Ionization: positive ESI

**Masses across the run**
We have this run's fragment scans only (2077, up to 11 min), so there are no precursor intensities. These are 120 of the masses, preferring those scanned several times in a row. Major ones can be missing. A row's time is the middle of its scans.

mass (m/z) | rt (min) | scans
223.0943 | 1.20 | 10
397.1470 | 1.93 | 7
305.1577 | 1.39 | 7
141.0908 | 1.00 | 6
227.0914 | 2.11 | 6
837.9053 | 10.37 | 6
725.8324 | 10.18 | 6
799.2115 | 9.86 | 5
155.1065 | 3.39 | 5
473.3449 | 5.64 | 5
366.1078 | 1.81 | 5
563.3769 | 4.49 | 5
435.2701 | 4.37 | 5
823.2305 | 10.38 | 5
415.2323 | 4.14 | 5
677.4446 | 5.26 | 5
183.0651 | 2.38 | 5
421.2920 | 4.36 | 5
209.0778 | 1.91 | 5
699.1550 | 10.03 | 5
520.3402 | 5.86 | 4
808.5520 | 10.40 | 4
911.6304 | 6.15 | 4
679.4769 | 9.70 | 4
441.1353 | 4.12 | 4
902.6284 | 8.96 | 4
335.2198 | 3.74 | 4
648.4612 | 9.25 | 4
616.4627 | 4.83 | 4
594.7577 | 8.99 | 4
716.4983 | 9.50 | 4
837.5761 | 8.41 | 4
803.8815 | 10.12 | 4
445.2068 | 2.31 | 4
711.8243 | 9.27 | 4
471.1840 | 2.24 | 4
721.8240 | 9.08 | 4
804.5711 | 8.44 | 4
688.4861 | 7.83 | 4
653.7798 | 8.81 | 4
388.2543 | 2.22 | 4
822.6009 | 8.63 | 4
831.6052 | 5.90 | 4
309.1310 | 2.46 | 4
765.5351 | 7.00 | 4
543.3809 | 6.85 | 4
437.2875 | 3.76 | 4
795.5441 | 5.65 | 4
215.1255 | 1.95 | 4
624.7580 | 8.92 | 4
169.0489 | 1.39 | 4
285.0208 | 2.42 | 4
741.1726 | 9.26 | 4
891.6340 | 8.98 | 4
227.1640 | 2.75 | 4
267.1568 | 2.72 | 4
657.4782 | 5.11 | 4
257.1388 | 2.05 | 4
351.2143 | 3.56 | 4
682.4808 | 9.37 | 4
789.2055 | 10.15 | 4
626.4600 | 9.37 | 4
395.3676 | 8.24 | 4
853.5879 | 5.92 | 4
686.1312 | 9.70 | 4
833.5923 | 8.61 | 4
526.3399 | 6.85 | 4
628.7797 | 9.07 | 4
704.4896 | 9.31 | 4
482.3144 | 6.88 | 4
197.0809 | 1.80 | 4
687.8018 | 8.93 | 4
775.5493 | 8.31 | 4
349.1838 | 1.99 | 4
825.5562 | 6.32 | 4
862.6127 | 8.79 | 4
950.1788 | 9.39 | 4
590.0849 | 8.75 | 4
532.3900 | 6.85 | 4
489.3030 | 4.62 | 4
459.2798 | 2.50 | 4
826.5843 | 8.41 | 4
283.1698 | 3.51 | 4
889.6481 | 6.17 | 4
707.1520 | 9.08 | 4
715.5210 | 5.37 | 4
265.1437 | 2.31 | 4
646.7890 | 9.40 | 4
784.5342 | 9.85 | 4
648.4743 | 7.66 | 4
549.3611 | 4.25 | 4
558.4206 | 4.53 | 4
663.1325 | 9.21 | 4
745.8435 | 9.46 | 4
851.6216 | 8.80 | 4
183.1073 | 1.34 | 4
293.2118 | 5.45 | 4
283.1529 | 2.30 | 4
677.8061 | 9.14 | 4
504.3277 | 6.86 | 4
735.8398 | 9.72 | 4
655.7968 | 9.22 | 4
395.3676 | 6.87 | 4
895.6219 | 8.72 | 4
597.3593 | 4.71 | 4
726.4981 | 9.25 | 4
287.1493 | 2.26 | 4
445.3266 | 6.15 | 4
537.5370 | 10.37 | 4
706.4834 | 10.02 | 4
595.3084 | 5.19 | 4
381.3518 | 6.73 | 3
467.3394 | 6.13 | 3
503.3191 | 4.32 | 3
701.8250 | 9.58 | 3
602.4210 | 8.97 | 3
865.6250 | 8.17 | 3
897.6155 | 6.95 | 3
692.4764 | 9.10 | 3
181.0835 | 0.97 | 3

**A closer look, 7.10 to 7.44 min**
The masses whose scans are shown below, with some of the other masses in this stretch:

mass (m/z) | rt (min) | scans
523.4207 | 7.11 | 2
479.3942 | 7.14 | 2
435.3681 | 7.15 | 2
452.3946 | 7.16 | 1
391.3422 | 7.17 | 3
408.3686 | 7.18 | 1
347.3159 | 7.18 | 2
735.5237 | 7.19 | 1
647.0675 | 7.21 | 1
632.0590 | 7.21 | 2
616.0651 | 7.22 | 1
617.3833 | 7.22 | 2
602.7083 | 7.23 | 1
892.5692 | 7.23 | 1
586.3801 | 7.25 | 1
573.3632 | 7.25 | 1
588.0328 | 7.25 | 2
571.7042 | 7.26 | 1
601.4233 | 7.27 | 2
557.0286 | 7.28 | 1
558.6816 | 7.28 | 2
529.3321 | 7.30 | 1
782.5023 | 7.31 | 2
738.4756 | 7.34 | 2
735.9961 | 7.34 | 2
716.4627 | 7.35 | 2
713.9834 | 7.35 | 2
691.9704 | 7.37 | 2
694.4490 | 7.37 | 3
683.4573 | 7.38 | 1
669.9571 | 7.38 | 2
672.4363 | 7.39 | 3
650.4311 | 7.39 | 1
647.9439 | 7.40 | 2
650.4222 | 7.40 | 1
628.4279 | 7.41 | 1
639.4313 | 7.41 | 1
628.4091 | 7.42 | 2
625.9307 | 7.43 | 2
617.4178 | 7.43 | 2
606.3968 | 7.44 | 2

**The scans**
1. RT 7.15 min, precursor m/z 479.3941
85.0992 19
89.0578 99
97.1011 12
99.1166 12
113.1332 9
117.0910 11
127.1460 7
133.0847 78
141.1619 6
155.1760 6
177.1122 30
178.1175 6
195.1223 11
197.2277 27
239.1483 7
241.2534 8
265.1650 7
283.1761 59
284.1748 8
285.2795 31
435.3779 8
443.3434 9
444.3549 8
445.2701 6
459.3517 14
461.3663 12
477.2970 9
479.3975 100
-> Low-mass fragments fit 117.0910 C6H13O2+, 99.1166 C7H15+, 97.1011 C7H13+. Formula: undetermined. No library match.

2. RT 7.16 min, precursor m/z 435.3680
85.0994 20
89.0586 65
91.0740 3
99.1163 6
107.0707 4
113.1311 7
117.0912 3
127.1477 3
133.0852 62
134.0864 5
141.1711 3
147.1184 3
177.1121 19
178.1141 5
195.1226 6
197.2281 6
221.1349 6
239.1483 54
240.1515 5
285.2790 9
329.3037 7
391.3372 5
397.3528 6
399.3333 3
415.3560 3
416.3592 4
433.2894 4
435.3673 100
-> C24H51O6+; most likely C24H50O6 as [M+H]+. No structure assigned. This scan alone may not settle the call. (p = 0.73).
Assigned peaks:
99.1163 C7H15+
107.0707 C4H11O3+
117.0912 C6H13O2+
127.1477 C9H19+
195.1226 C8H19O5+
239.1483 C10H23O6+ (C14H28 lost)
285.2790 C18H37O2+ (C6H14O4 lost)
329.3037 C20H41O3+ (C4H10O3 lost)
435.3673 C24H51O6+ (precursor)
Candidates for C24H50O6 [M+H]+, with the chance of each:
CCCCCCCCCCCCCCOCCOCCOCCOCCOCCO: 0.34
CCCCCCCCOCCOCCOCCOCCOCCOCCCCCC: 0.17
CCCCCCCCCCOCCOCCOCCOCCOCCOCCCC: 0.04
CCCCCCCOCCOCCOCCOCCOCCOCCCCCCC: 0.04
something else: 0.41

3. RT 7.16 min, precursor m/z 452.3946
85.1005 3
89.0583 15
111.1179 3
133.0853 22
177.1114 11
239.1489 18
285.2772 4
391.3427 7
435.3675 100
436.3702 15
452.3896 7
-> Elutes with scan 2, and the two masses fit one molecule, C24H50O6, as [M+H]+ there and [M+NH4]+ here. Tentatively CCCCCCCCCCCCCCOCCOCCOCCOCCOCCO or a related isomer (C24H50O6, [M+NH4]+). (p = 0.64). Class: Organooxygen compounds.
Assigned peaks:
239.1489 C10H23O6+
391.3427 C22H47O5+ (C2H7NO lost)
435.3675 C24H51O6+ (NH3 lost)
452.3896 C24H54NO6+ (precursor)

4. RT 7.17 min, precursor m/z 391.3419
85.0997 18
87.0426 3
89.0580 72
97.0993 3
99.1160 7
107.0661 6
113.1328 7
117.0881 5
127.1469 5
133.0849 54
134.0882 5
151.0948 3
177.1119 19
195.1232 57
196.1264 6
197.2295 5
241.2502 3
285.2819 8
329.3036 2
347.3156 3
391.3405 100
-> C22H47O5+; most likely C22H46O5 as [M+H]+. No structure assigned. This scan alone may not settle the call. (p = 0.77).
Assigned peaks:
99.1160 C7H15+
113.1328 C8H17+
127.1469 C9H19+
195.1232 C8H19O5+ (C14H28 lost)
391.3405 C22H47O5+ (precursor)
Candidates for C22H46O5 [M+H]+, with the chance of each:
2-[2-[2-(2-tetradecoxyethoxy)ethoxy]ethoxy]ethanol, CCCCCCCCCCCCCCOCCOCCOCCOCCO: 0.27
2-[2-[2-(2-tetradecan-6-yloxyethoxy)ethoxy]ethoxy]ethanol, CCCCCCCCC(CCCCC)OCCOCCOCCOCCO: 0.05
1-[2-[2-[2-(2-hexoxyethoxy)ethoxy]ethoxy]ethoxy]octane, CCCCCCCCOCCOCCOCCOCCOCCCCCC: 0.05
1-[2-[2-[2-(2-heptoxyethoxy)ethoxy]ethoxy]ethoxy]heptane, CCCCCCCOCCOCCOCCOCCOCCCCCCC: 0.04
2-[2-[2-(2-tetradecan-4-yloxyethoxy)ethoxy]ethoxy]ethanol, CCCCCCCCCCC(CCC)OCCOCCOCCOCCO: 0.03
something else: 0.56

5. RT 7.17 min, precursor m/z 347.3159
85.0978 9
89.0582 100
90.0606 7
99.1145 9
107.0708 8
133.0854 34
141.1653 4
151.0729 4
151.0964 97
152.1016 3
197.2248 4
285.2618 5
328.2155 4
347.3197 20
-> C20H43O4+; most likely C20H42O4 as [M+H]+. No structure assigned. This scan alone may not settle the call. (p = 0.88).
Assigned peaks:
107.0708 C4H11O3+
151.0964 C6H15O4+ (C14H28 lost)
Candidates for C20H42O4 [M+H]+, with the chance of each:
2-[2-(2-tetradecoxyethoxy)ethoxy]ethanol, CCCCCCCCCCCCCCOCCOCCOCCO: 0.35
2-[2-(2-tetradecan-5-yloxyethoxy)ethoxy]ethanol, CCCCCCCCCC(CCCC)OCCOCCOCCO: 0.03
something else: 0.62

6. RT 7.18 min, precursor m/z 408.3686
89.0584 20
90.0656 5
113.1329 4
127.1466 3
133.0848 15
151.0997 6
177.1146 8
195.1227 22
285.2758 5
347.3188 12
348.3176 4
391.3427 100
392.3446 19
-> Elutes with scan 4, and the two masses fit one molecule, C22H46O5, as [M+H]+ there and [M+NH4]+ here. The ion is then C22H50NO5+.
Assigned peaks:
113.1329 C8H17+
195.1227 C8H19O5+
391.3427 C22H47O5+ (NH3 lost)

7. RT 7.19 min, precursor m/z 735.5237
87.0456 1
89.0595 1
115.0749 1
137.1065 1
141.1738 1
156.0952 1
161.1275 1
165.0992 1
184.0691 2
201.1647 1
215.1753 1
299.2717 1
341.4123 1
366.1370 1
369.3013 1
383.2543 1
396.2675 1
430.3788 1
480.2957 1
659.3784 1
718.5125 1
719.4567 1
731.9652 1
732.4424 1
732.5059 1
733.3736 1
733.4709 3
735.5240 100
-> Low-mass fragments fit 137.1065 C8H13N2+, 89.0595 C4H9O2+. Often a marker: 89.0595 (polyethylene glycol unit); isomers are possible. Formula: undetermined. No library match.

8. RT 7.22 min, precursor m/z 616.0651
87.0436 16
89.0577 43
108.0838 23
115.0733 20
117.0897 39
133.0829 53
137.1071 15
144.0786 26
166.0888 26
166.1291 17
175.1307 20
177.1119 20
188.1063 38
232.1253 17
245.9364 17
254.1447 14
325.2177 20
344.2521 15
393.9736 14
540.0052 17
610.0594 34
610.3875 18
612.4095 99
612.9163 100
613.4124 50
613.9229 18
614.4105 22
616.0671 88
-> Low-mass fragments fit 137.1071 C8H13N2+, 87.0436 C4H7O2+. Formula: undetermined. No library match.

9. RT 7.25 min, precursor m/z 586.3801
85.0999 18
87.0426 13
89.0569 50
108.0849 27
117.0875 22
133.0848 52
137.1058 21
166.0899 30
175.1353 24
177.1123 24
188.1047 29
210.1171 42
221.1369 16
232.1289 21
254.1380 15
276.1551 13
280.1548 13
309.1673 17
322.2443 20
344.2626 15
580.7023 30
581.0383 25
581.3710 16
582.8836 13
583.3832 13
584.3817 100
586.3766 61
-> Tentative composition C27H56NO12+. The call may need more than this one scan.

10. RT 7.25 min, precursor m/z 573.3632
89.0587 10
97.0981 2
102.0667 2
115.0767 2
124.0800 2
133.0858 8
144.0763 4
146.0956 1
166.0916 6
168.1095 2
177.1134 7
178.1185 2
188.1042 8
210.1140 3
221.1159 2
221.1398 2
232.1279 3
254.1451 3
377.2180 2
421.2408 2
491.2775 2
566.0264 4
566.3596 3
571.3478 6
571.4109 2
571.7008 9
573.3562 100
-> Low-mass fragments fit 146.0956 C10H12N+, 144.0763 C5H10N3O2+, 133.0858 C6H13O3+. Often a marker: 133.0858 (polyethylene glycol unit); isomers are possible. Formula: undetermined. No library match.

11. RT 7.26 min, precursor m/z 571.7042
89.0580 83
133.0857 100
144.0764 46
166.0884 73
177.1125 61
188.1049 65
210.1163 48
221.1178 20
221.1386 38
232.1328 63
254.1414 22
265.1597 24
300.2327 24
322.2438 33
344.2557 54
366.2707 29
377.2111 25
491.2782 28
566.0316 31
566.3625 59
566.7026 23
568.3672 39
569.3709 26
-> Low-mass fragments fit 144.0764 C5H10N3O2+, 133.0857 C6H13O3+. Often a marker: 133.0857 (polyethylene glycol unit); isomers are possible. Formula: undetermined. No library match.

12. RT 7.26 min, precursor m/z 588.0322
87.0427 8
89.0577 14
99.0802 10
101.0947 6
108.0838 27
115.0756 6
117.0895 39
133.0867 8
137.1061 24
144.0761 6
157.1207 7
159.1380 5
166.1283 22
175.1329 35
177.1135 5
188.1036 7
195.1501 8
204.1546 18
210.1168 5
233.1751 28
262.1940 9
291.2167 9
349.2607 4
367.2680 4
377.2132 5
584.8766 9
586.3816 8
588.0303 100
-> Low-mass fragments fit 159.1380 C9H19O2+, 144.0761 C5H10N3O2+, 115.0756 C6H11O2+, 99.0802 C6H11O+. Formula: undetermined. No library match.

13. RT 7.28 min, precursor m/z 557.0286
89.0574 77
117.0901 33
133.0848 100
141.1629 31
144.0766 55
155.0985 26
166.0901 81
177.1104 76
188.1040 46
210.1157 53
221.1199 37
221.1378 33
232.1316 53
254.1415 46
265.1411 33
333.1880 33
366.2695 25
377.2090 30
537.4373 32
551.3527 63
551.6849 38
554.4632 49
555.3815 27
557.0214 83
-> Low-mass fragments fit 144.0766 C5H10N3O2+, 141.1629 C10H21+. Formula: undetermined. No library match.

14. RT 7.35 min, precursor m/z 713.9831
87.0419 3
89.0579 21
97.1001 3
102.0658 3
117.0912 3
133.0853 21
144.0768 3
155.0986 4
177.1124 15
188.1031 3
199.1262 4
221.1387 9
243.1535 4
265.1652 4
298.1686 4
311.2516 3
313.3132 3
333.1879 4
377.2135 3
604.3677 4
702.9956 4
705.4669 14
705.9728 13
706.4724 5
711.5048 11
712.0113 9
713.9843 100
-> Low-mass fragments fit 117.0912 C6H13O2+, 102.0658 C3H8N3O+. Formula: undetermined. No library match.

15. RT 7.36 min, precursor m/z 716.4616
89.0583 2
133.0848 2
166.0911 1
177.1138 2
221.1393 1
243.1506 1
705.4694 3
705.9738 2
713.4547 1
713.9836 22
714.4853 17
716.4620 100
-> Tentative composition C34H70NO12S+. This scan alone may not settle the call.

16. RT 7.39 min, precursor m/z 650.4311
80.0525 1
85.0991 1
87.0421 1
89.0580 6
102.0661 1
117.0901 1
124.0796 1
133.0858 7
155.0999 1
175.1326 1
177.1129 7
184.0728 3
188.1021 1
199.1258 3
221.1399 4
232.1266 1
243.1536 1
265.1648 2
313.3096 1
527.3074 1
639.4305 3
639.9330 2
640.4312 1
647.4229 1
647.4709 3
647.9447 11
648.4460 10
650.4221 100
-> Low-mass fragments fit 133.0858 C6H13O3+, 102.0661 C3H8N3O+. Often a marker: 133.0858 (polyethylene glycol unit); isomers are possible. Formula: undetermined. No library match.

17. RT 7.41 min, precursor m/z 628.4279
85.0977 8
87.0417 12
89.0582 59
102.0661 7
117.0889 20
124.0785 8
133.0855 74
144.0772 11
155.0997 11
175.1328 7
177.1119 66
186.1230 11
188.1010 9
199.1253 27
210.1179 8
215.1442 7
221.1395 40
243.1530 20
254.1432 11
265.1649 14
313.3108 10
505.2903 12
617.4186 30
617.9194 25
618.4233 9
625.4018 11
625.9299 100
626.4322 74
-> Low-mass fragments fit 133.0855 C6H13O3+, 102.0661 C3H8N3O+. Often a marker: 133.0855 (polyethylene glycol unit); isomers are possible. Formula: undetermined. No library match.

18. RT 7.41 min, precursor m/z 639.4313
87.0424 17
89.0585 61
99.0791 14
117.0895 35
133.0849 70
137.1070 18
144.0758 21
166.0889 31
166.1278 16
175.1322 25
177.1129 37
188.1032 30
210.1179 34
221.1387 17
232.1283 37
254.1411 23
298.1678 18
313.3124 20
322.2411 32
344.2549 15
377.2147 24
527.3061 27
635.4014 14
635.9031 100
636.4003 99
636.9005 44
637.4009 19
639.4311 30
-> Low-mass fragments fit 144.0758 C5H10N3O2+, 137.1070 C8H13N2+. Formula: undetermined. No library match.

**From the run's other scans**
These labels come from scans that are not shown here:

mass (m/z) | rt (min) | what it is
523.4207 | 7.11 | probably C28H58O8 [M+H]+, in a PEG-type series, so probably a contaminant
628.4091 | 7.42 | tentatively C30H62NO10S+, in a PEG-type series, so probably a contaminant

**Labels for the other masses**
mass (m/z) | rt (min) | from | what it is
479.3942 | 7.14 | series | probably a PEG-type polymer or detergent, in a series with steps of C2H4O
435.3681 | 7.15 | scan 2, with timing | probably [M+H]+ of the molecule that gives 452.3946 (tentatively CCCCCCCCCCCCCCOCCOCCOCCOCCOCCO or an isomer), usually a lab contaminant
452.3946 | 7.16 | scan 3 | tentatively CCCCCCCCCCCCCCOCCOCCOCCOCCOCCO or an isomer, C24H50O6 [M+NH4]+, usually a lab contaminant
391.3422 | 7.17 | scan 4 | probably C22H46O5 [M+H]+, in a PEG-type series, so probably a contaminant
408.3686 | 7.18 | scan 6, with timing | probably [M+NH4]+ of the molecule that gives 391.3422 (C22H46O5), in a PEG-type series, so probably a contaminant
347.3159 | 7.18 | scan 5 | probably C20H42O4 [M+H]+, in a PEG-type series, so probably a contaminant
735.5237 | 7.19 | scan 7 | unknown
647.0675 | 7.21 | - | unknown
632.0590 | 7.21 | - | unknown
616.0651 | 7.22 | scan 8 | unknown
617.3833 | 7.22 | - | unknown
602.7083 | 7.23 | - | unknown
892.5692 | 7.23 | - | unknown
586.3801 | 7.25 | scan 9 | tentatively C27H56NO12+
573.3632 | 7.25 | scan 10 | unknown
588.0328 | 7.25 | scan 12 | unknown
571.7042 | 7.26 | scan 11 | unknown
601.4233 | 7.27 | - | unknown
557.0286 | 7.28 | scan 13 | unknown
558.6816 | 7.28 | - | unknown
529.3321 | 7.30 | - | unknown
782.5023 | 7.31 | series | probably a PEG-type polymer or detergent, in a series with steps of C2H4O
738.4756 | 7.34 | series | probably a PEG-type polymer or detergent, in a series with steps of C2H4O
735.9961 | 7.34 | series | probably a PEG-type polymer or detergent, in a series with steps of C2H4O
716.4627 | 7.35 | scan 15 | tentatively C34H70NO12S+, in a PEG-type series, so probably a contaminant
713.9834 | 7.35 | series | probably a PEG-type polymer or detergent, in a series with steps of C2H4O
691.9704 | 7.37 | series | probably a PEG-type polymer or detergent, in a series with steps of C2H4O
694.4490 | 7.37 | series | probably a PEG-type polymer or detergent, in a series with steps of C2H4O
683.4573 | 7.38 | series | probably a PEG-type polymer or detergent, in a series with steps of C2H4O
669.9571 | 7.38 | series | probably a PEG-type polymer or detergent, in a series with steps of C2H4O
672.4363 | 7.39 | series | probably a PEG-type polymer or detergent, in a series with steps of C2H4O
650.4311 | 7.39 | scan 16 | unknown
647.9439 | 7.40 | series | probably a PEG-type polymer or detergent, in a series with steps of C2H4O
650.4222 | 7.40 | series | probably a PEG-type polymer or detergent, in a series with steps of C2H4O
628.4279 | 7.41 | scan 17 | unknown
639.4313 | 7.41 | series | probably a PEG-type polymer or detergent, in a series with steps of C2H4O
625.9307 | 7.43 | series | probably a PEG-type polymer or detergent, in a series with steps of C2H4O
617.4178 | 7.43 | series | probably a PEG-type polymer or detergent, in a series with steps of C2H4O
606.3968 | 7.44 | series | probably a PEG-type polymer or detergent, in a series with steps of C2H4O

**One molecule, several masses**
- At 7.16 min, 2 masses probably come from one molecule, tentatively CCCCCCCCCCCCCCOCCOCCOCCOCCOCCO or an isomer (C24H50O6), usually a lab contaminant: 452.3946 [M+NH4]+ and 435.3681 [M+H]+.
- At 7.17 min, 2 masses probably come from one molecule, C22H46O5, in a PEG-type series, so probably a contaminant: 391.3422 [M+H]+ and 408.3686 [M+NH4]+.